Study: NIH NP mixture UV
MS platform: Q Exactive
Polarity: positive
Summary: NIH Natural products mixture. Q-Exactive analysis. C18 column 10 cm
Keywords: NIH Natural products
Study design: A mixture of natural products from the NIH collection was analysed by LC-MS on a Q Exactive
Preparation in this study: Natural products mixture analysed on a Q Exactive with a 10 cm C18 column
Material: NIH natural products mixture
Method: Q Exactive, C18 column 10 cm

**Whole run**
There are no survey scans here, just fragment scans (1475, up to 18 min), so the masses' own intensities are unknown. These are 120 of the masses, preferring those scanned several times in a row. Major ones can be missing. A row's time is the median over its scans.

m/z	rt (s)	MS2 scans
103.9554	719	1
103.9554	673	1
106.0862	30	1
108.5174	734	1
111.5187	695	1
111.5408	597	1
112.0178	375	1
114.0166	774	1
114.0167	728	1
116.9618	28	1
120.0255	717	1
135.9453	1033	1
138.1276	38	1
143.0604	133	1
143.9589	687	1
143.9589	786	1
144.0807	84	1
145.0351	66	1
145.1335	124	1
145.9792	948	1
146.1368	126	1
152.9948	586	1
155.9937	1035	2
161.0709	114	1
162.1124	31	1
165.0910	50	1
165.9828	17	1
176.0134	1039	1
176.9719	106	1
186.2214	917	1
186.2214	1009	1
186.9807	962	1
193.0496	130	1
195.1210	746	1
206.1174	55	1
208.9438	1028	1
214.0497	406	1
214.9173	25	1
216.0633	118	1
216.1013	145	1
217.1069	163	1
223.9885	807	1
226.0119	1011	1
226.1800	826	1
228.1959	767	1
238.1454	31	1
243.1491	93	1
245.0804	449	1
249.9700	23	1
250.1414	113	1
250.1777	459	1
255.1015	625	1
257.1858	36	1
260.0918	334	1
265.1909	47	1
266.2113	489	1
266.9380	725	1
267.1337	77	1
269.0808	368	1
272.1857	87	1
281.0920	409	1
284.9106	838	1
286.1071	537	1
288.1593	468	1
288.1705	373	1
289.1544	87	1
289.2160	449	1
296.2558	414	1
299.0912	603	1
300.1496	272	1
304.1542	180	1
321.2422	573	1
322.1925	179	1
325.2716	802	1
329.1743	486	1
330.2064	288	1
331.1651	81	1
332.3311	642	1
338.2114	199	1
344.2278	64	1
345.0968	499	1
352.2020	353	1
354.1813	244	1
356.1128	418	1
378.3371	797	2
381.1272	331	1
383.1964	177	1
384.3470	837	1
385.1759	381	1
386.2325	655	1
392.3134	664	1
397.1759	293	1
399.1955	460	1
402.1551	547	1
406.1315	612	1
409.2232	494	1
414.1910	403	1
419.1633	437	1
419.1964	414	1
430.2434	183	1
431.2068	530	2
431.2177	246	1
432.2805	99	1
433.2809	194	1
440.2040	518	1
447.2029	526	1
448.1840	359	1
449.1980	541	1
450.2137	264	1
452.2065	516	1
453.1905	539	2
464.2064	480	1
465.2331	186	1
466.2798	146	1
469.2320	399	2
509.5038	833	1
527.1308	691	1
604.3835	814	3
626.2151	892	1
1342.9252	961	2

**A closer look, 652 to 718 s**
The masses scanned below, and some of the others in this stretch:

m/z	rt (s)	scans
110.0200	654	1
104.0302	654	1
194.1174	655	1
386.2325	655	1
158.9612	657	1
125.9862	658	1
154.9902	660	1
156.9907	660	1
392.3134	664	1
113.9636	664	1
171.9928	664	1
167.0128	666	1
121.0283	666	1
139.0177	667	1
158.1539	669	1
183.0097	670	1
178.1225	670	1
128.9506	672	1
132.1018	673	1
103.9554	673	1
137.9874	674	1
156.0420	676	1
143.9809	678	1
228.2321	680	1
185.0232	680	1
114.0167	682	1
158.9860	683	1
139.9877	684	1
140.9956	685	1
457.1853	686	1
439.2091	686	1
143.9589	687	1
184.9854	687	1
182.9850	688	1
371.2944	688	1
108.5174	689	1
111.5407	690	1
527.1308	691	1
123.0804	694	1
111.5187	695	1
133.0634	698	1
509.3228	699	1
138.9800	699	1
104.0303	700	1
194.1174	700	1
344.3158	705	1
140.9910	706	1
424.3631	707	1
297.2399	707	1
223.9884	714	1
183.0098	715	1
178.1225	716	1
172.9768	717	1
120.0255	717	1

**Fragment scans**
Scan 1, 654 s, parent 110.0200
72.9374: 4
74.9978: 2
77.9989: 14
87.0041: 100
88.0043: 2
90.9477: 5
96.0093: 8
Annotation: Reads as inorganic or metal-containing ion. (p = 0.92)

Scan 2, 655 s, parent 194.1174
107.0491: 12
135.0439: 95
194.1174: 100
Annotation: Ion formula C11H16NO2+; adduct and structure open. (p = 0.99).
Assigned peaks: 194.1174 C11H16NO2+ (precursor); 135.0439 C8H7O2+ (C3H9N lost); 107.0491 C7H7O+ (C4H9NO lost)

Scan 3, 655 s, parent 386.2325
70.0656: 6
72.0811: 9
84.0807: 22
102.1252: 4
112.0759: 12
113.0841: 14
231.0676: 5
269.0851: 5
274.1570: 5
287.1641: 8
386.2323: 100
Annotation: Best ion formula, uncertain: C23H32NO4+. (p = 0.79).
Assigned peaks: 386.2323 C23H32NO4+ (precursor); 287.1641 C18H23O3+ (C5H9NO lost); 274.1570 C17H22O3+•; 112.0759 C6H10NO+; 84.0807 C5H10N+; 72.0811 C4H10N+; 70.0656 C4H8N+

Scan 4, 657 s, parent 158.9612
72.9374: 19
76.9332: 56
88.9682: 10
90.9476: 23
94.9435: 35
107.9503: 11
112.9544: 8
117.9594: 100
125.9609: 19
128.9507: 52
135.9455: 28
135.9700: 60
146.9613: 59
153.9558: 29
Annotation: Reads as inorganic or metal-containing ion. (p = 0.80)

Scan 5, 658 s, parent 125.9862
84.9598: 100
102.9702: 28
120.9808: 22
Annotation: Likely calcium adduct ion: CaC3H4NO2+. (p = 0.65)

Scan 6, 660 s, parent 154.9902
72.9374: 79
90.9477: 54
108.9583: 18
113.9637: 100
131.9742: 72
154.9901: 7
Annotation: Reads as inorganic or metal-containing ion. (p = 0.80)

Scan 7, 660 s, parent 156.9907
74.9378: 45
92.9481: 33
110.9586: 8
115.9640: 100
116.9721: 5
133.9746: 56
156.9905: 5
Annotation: Reads as inorganic or metal-containing ion. (p = 0.80)

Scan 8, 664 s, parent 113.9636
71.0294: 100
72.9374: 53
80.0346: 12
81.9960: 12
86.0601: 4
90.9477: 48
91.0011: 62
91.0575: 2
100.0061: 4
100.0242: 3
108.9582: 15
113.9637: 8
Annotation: Likely iron adduct ion: FeC2H4NO+. (p = 0.97)

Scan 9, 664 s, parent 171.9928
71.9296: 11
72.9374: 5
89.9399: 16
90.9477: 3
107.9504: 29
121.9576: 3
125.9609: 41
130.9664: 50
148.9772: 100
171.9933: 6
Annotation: Reads as inorganic or metal-containing ion. (p = 0.80)

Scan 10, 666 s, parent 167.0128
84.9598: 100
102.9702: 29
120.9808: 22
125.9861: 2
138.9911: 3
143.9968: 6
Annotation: Reads as inorganic or metal-containing ion. (p = 0.80)

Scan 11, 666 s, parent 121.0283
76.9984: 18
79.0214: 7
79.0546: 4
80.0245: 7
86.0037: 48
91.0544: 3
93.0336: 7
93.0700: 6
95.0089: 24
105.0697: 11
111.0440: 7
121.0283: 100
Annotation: Best ion formula, uncertain: C7H5O2+. This spectrum alone may not be enough to confirm it.

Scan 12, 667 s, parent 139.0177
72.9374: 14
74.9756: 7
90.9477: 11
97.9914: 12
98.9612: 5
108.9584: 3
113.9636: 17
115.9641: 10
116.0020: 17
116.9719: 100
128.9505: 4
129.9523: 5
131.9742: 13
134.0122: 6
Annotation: Reads as inorganic or metal-containing ion. (p = 0.80)

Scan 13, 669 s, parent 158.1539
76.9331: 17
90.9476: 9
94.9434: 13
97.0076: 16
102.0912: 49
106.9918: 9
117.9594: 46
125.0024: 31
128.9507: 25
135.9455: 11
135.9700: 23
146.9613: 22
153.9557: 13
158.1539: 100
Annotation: Likely formula C9H19NO ([M+H]+, ion C9H20NO+). Some main peaks are unassigned, so the spectrum may be mixed.

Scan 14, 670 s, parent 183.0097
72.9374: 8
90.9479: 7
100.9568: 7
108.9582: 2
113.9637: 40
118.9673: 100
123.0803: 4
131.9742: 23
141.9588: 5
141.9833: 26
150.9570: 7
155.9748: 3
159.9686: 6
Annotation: Reads as inorganic or metal-containing ion. (p = 0.80)

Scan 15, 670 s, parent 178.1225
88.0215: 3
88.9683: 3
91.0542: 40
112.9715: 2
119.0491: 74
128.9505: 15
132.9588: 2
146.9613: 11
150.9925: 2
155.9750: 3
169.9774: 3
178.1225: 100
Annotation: Ion formula C11H16NO+; adduct and structure open. (p = 1.00).
Assigned peaks: 178.1225 C11H16NO+ (precursor); 119.0491 C8H7O+ (C3H9N lost); 91.0542 C7H7+ (C4H9NO lost)

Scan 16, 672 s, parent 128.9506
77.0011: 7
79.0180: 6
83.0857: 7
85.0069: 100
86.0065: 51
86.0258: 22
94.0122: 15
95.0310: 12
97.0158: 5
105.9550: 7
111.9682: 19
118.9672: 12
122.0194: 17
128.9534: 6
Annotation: No formula scored well. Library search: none.

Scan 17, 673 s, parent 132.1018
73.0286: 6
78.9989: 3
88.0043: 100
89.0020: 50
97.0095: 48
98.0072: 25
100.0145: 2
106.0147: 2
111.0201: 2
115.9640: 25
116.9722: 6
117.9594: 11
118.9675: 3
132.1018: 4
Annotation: Ion formula C6H14NO2+; adduct and structure open. Some main peaks are unassigned, so the spectrum may be mixed.

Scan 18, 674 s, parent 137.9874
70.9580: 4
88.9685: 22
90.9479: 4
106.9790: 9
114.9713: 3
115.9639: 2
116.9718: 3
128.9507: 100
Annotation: Reads as inorganic or metal-containing ion. (p = 0.80)

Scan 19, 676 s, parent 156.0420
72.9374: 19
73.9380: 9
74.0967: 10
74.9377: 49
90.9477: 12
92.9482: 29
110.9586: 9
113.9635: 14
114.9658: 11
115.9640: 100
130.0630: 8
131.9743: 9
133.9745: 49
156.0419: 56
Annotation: Reads as inorganic or metal-containing ion. (p = 0.80)

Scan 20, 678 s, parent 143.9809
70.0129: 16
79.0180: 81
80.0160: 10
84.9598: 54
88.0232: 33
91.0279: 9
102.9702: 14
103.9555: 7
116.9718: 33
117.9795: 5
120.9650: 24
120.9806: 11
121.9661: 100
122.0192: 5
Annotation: Reads as inorganic or metal-containing ion. (p = 0.80)

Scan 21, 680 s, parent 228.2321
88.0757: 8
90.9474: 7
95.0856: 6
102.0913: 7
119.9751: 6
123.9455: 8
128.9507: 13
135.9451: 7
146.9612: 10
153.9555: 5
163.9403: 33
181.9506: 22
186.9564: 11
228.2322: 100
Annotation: Reads as inorganic or metal-containing ion. (p = 0.80)

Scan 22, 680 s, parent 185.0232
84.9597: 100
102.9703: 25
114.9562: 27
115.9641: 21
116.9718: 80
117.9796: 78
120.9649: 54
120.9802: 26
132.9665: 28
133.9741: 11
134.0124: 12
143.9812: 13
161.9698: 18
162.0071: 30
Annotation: Reads as inorganic or metal-containing ion. (p = 0.80)

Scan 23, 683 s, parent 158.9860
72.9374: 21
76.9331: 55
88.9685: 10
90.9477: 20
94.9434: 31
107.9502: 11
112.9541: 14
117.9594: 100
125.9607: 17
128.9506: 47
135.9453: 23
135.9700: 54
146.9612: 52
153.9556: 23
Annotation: Reads as inorganic or metal-containing ion. (p = 0.80)

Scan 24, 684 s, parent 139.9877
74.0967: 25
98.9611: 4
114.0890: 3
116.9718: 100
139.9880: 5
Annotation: Reads as inorganic or metal-containing ion. (p = 0.80)

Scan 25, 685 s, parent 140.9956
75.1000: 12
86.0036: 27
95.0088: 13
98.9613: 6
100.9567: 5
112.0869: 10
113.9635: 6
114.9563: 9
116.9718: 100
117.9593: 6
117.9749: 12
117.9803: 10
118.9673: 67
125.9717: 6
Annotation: Reads as inorganic or metal-containing ion. (p = 0.80)

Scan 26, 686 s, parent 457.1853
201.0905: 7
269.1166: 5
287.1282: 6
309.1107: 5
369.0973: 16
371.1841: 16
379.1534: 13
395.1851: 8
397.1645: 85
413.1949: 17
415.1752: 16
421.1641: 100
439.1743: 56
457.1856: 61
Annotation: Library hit: Lobaric Acid; C25H28O8; [M+H]+; CCCCCc1c2c(cc(O)c1C(=O)O)OC(=O)c1c(cc(OC)cc1C(=O)CCCC)O2.
Assigned peaks: 457.1856 C25H29O8+ (precursor); 439.1743 C25H27O7+ (H2O lost); 421.1641 C25H25O6+ (2 H2O lost); 413.1949 C24H29O6+ (CO2 lost); 397.1645 C23H25O6+ (C2H4O2 lost); 395.1851 C24H27O5+ (CH2O3 lost); 379.1534 C23H23O5+ (C2H6O3 lost); 371.1841 C22H27O5+ (C3H2O3 lost); 369.0973 C20H17O7+ (C5H12O lost); 287.1282 C17H19O4+; 269.1166 C17H17O3+; 201.0905 C13H13O2+

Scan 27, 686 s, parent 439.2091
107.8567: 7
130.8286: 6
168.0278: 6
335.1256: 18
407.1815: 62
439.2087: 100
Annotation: Best ion formula, uncertain: C24H32NaO6+. (p = 0.90).
Assigned peaks: 439.2087 C24H32NaO6+ (precursor); 407.1815 C23H28NaO5+ (CH4O lost); 335.1256 C19H20NaO4+

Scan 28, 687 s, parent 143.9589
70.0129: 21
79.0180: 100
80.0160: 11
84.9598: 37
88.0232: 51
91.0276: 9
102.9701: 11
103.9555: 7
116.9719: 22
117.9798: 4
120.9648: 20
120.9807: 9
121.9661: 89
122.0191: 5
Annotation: Reads as inorganic or metal-containing ion. (p = 0.80)

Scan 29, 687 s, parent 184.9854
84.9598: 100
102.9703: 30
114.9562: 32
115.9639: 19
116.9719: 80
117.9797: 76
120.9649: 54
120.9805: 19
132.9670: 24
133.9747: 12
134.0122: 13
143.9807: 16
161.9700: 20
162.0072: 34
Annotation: Reads as inorganic or metal-containing ion. (p = 0.80)

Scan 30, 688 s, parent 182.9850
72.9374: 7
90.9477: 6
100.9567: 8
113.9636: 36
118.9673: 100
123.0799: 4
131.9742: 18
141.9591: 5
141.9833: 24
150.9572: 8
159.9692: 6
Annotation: Reads as inorganic or metal-containing ion. (p = 0.80)

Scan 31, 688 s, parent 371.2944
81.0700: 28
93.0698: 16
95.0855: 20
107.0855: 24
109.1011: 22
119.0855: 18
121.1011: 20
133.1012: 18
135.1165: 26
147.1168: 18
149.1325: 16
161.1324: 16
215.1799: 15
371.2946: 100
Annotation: Likely Methyl Deoxycholate, COC(=O)CCC(C)C1CCC2C3CCC4CC(O)CCC4(C)C3CC(O)C12C or a close isomer (C25H42O4, [M+H-2H2O]+). (p = 0.73). Class: Steroids and steroid derivatives.
Assigned peaks: 371.2946 C25H39O2+ (precursor); 215.1799 C16H23+; 161.1324 C12H17+; 149.1325 C11H17+; 147.1168 C11H15+; 135.1165 C10H15+; 133.1012 C10H13+; 121.1011 C9H13+; 119.0855 C9H11+; 109.1011 C8H13+; 107.0855 C8H11+; 95.0855 C7H11+; 93.0698 C7H9+; 81.0700 C6H9+
Ranked candidates: Methyl Deoxycholate, COC(=O)CCC(C)C1CCC2C3CCC4CC(O)CCC4(C)C3CC(O)C12C as [M+H-2H2O]+ 18%; CC(CC(C)C1CCC2C3C(O)CC4CC(O)CCC4(C)C3CCC12C)C(=O)O as [M+H-2H2O]+ 7%; COC(=O)CCC(C)C1CCC2C3CCC4CC(O)CCC4(C)C3C(O)CC12C as [M+H-2H2O]+ 7%; CC(CCC(=O)O)C1CCC2C3C(O)C(C)C4CC(O)CCC4(C)C3CCC12C as [M+H-2H2O]+ 4%; COC(=O)CCC(C)C1CCC2C3CCC4C=CCCC4(C)C3CC(O)C12C as [M+H-H2O]+ 4%; not listed 60%

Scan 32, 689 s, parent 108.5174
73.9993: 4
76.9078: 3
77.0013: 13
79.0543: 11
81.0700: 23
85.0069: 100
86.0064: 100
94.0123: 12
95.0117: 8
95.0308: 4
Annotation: No formula scored well. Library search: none.

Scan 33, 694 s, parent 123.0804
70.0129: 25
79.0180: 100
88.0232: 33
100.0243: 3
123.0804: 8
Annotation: Likely formula C8H10O ([M+H]+, ion C8H11O+). (p = 0.92).
Assigned peaks: 123.0804 C8H11O+ (precursor); 79.0180 C5H3O+ (C3H8 lost)
Ranked candidates for C8H10O [M+H]+: 4-Methylbenzyl alcohol, Cc1ccc(CO)cc1 26%; not listed 74%

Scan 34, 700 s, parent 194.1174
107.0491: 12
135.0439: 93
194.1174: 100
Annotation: Ion formula C11H16NO2+; adduct and structure open. (p = 0.99).
Assigned peaks: 194.1174 C11H16NO2+ (precursor); 135.0439 C8H7O2+ (C3H9N lost); 107.0491 C7H7O+ (C4H9NO lost)

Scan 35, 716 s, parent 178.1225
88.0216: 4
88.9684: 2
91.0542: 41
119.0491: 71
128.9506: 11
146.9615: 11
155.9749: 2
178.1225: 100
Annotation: Ion formula C11H16NO+; adduct and structure open. (p = 1.00).
Assigned peaks: 178.1225 C11H16NO+ (precursor); 119.0491 C8H7O+ (C3H9N lost); 91.0542 C7H7+ (C4H9NO lost)

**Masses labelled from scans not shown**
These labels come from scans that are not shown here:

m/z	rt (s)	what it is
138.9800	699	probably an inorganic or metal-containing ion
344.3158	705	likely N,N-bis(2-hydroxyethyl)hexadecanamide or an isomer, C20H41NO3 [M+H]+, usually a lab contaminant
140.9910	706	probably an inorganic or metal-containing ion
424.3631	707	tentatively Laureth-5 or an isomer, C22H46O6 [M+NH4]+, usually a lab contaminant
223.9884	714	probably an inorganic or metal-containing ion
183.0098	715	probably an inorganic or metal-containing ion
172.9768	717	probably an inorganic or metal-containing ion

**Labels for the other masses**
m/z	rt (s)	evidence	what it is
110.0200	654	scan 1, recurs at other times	probably an inorganic or metal-containing ion (perhaps background, or a peak's tail)
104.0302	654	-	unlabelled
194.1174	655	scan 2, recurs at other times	C11H16NO2+ (perhaps background, or a peak's tail)
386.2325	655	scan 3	tentatively C23H32NO4+
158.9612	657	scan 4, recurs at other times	probably an inorganic or metal-containing ion (perhaps background, or a peak's tail)
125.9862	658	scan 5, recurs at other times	probably a calcium adduct ion (perhaps background, or a peak's tail)
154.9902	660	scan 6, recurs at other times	probably an inorganic or metal-containing ion (perhaps background, or a peak's tail)
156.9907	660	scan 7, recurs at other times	probably an inorganic or metal-containing ion (perhaps background, or a peak's tail)
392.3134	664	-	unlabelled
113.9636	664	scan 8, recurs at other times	probably an iron adduct ion (perhaps background, or a peak's tail)
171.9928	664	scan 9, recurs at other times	probably an inorganic or metal-containing ion (perhaps background, or a peak's tail)
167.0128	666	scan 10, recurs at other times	probably an inorganic or metal-containing ion (perhaps background, or a peak's tail)
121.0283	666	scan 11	tentatively C7H5O2+
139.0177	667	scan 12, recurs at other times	probably an inorganic or metal-containing ion (perhaps background, or a peak's tail)
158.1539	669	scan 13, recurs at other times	probably C9H19NO [M+H]+ (the spectrum may be mixed) (perhaps background, or a peak's tail)
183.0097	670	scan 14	probably an inorganic or metal-containing ion
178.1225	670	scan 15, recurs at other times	C11H16NO+ (perhaps background, or a peak's tail)
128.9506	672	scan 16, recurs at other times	unlabelled (perhaps background, or a peak's tail)
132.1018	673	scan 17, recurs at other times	probably C6H14NO2+ (the spectrum may be mixed) (perhaps background, or a peak's tail)
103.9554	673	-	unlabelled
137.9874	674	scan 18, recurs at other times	probably an inorganic or metal-containing ion (perhaps background, or a peak's tail)
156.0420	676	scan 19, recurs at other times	probably an inorganic or metal-containing ion (perhaps background, or a peak's tail)
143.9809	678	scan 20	probably an inorganic or metal-containing ion
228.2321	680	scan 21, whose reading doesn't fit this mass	unlabelled
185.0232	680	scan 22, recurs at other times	probably an inorganic or metal-containing ion (perhaps background, or a peak's tail)
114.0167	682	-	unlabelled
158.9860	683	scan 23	probably an inorganic or metal-containing ion
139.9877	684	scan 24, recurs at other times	probably an inorganic or metal-containing ion (perhaps background, or a peak's tail)
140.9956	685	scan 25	probably an inorganic or metal-containing ion
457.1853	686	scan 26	putatively Lobaric Acid, C25H28O8 [M+H]+
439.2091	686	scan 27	tentatively C24H32NaO6+
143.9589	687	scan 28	probably an inorganic or metal-containing ion
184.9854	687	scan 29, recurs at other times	probably an inorganic or metal-containing ion (perhaps background, or a peak's tail)
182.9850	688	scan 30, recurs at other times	probably an inorganic or metal-containing ion (perhaps background, or a peak's tail)
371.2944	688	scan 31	likely Methyl Deoxycholate or an isomer, C25H42O4 [M+H-2H2O]+
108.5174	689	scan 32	unlabelled
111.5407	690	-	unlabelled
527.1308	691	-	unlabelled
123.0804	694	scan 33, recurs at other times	probably C8H10O [M+H]+ (perhaps background, or a peak's tail)
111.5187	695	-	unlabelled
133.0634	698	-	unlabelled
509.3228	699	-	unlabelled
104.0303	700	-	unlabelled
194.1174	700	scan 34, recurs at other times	C11H16NO2+ (perhaps background, or a peak's tail)
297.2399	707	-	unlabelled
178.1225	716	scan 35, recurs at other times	C11H16NO+ (perhaps background, or a peak's tail)
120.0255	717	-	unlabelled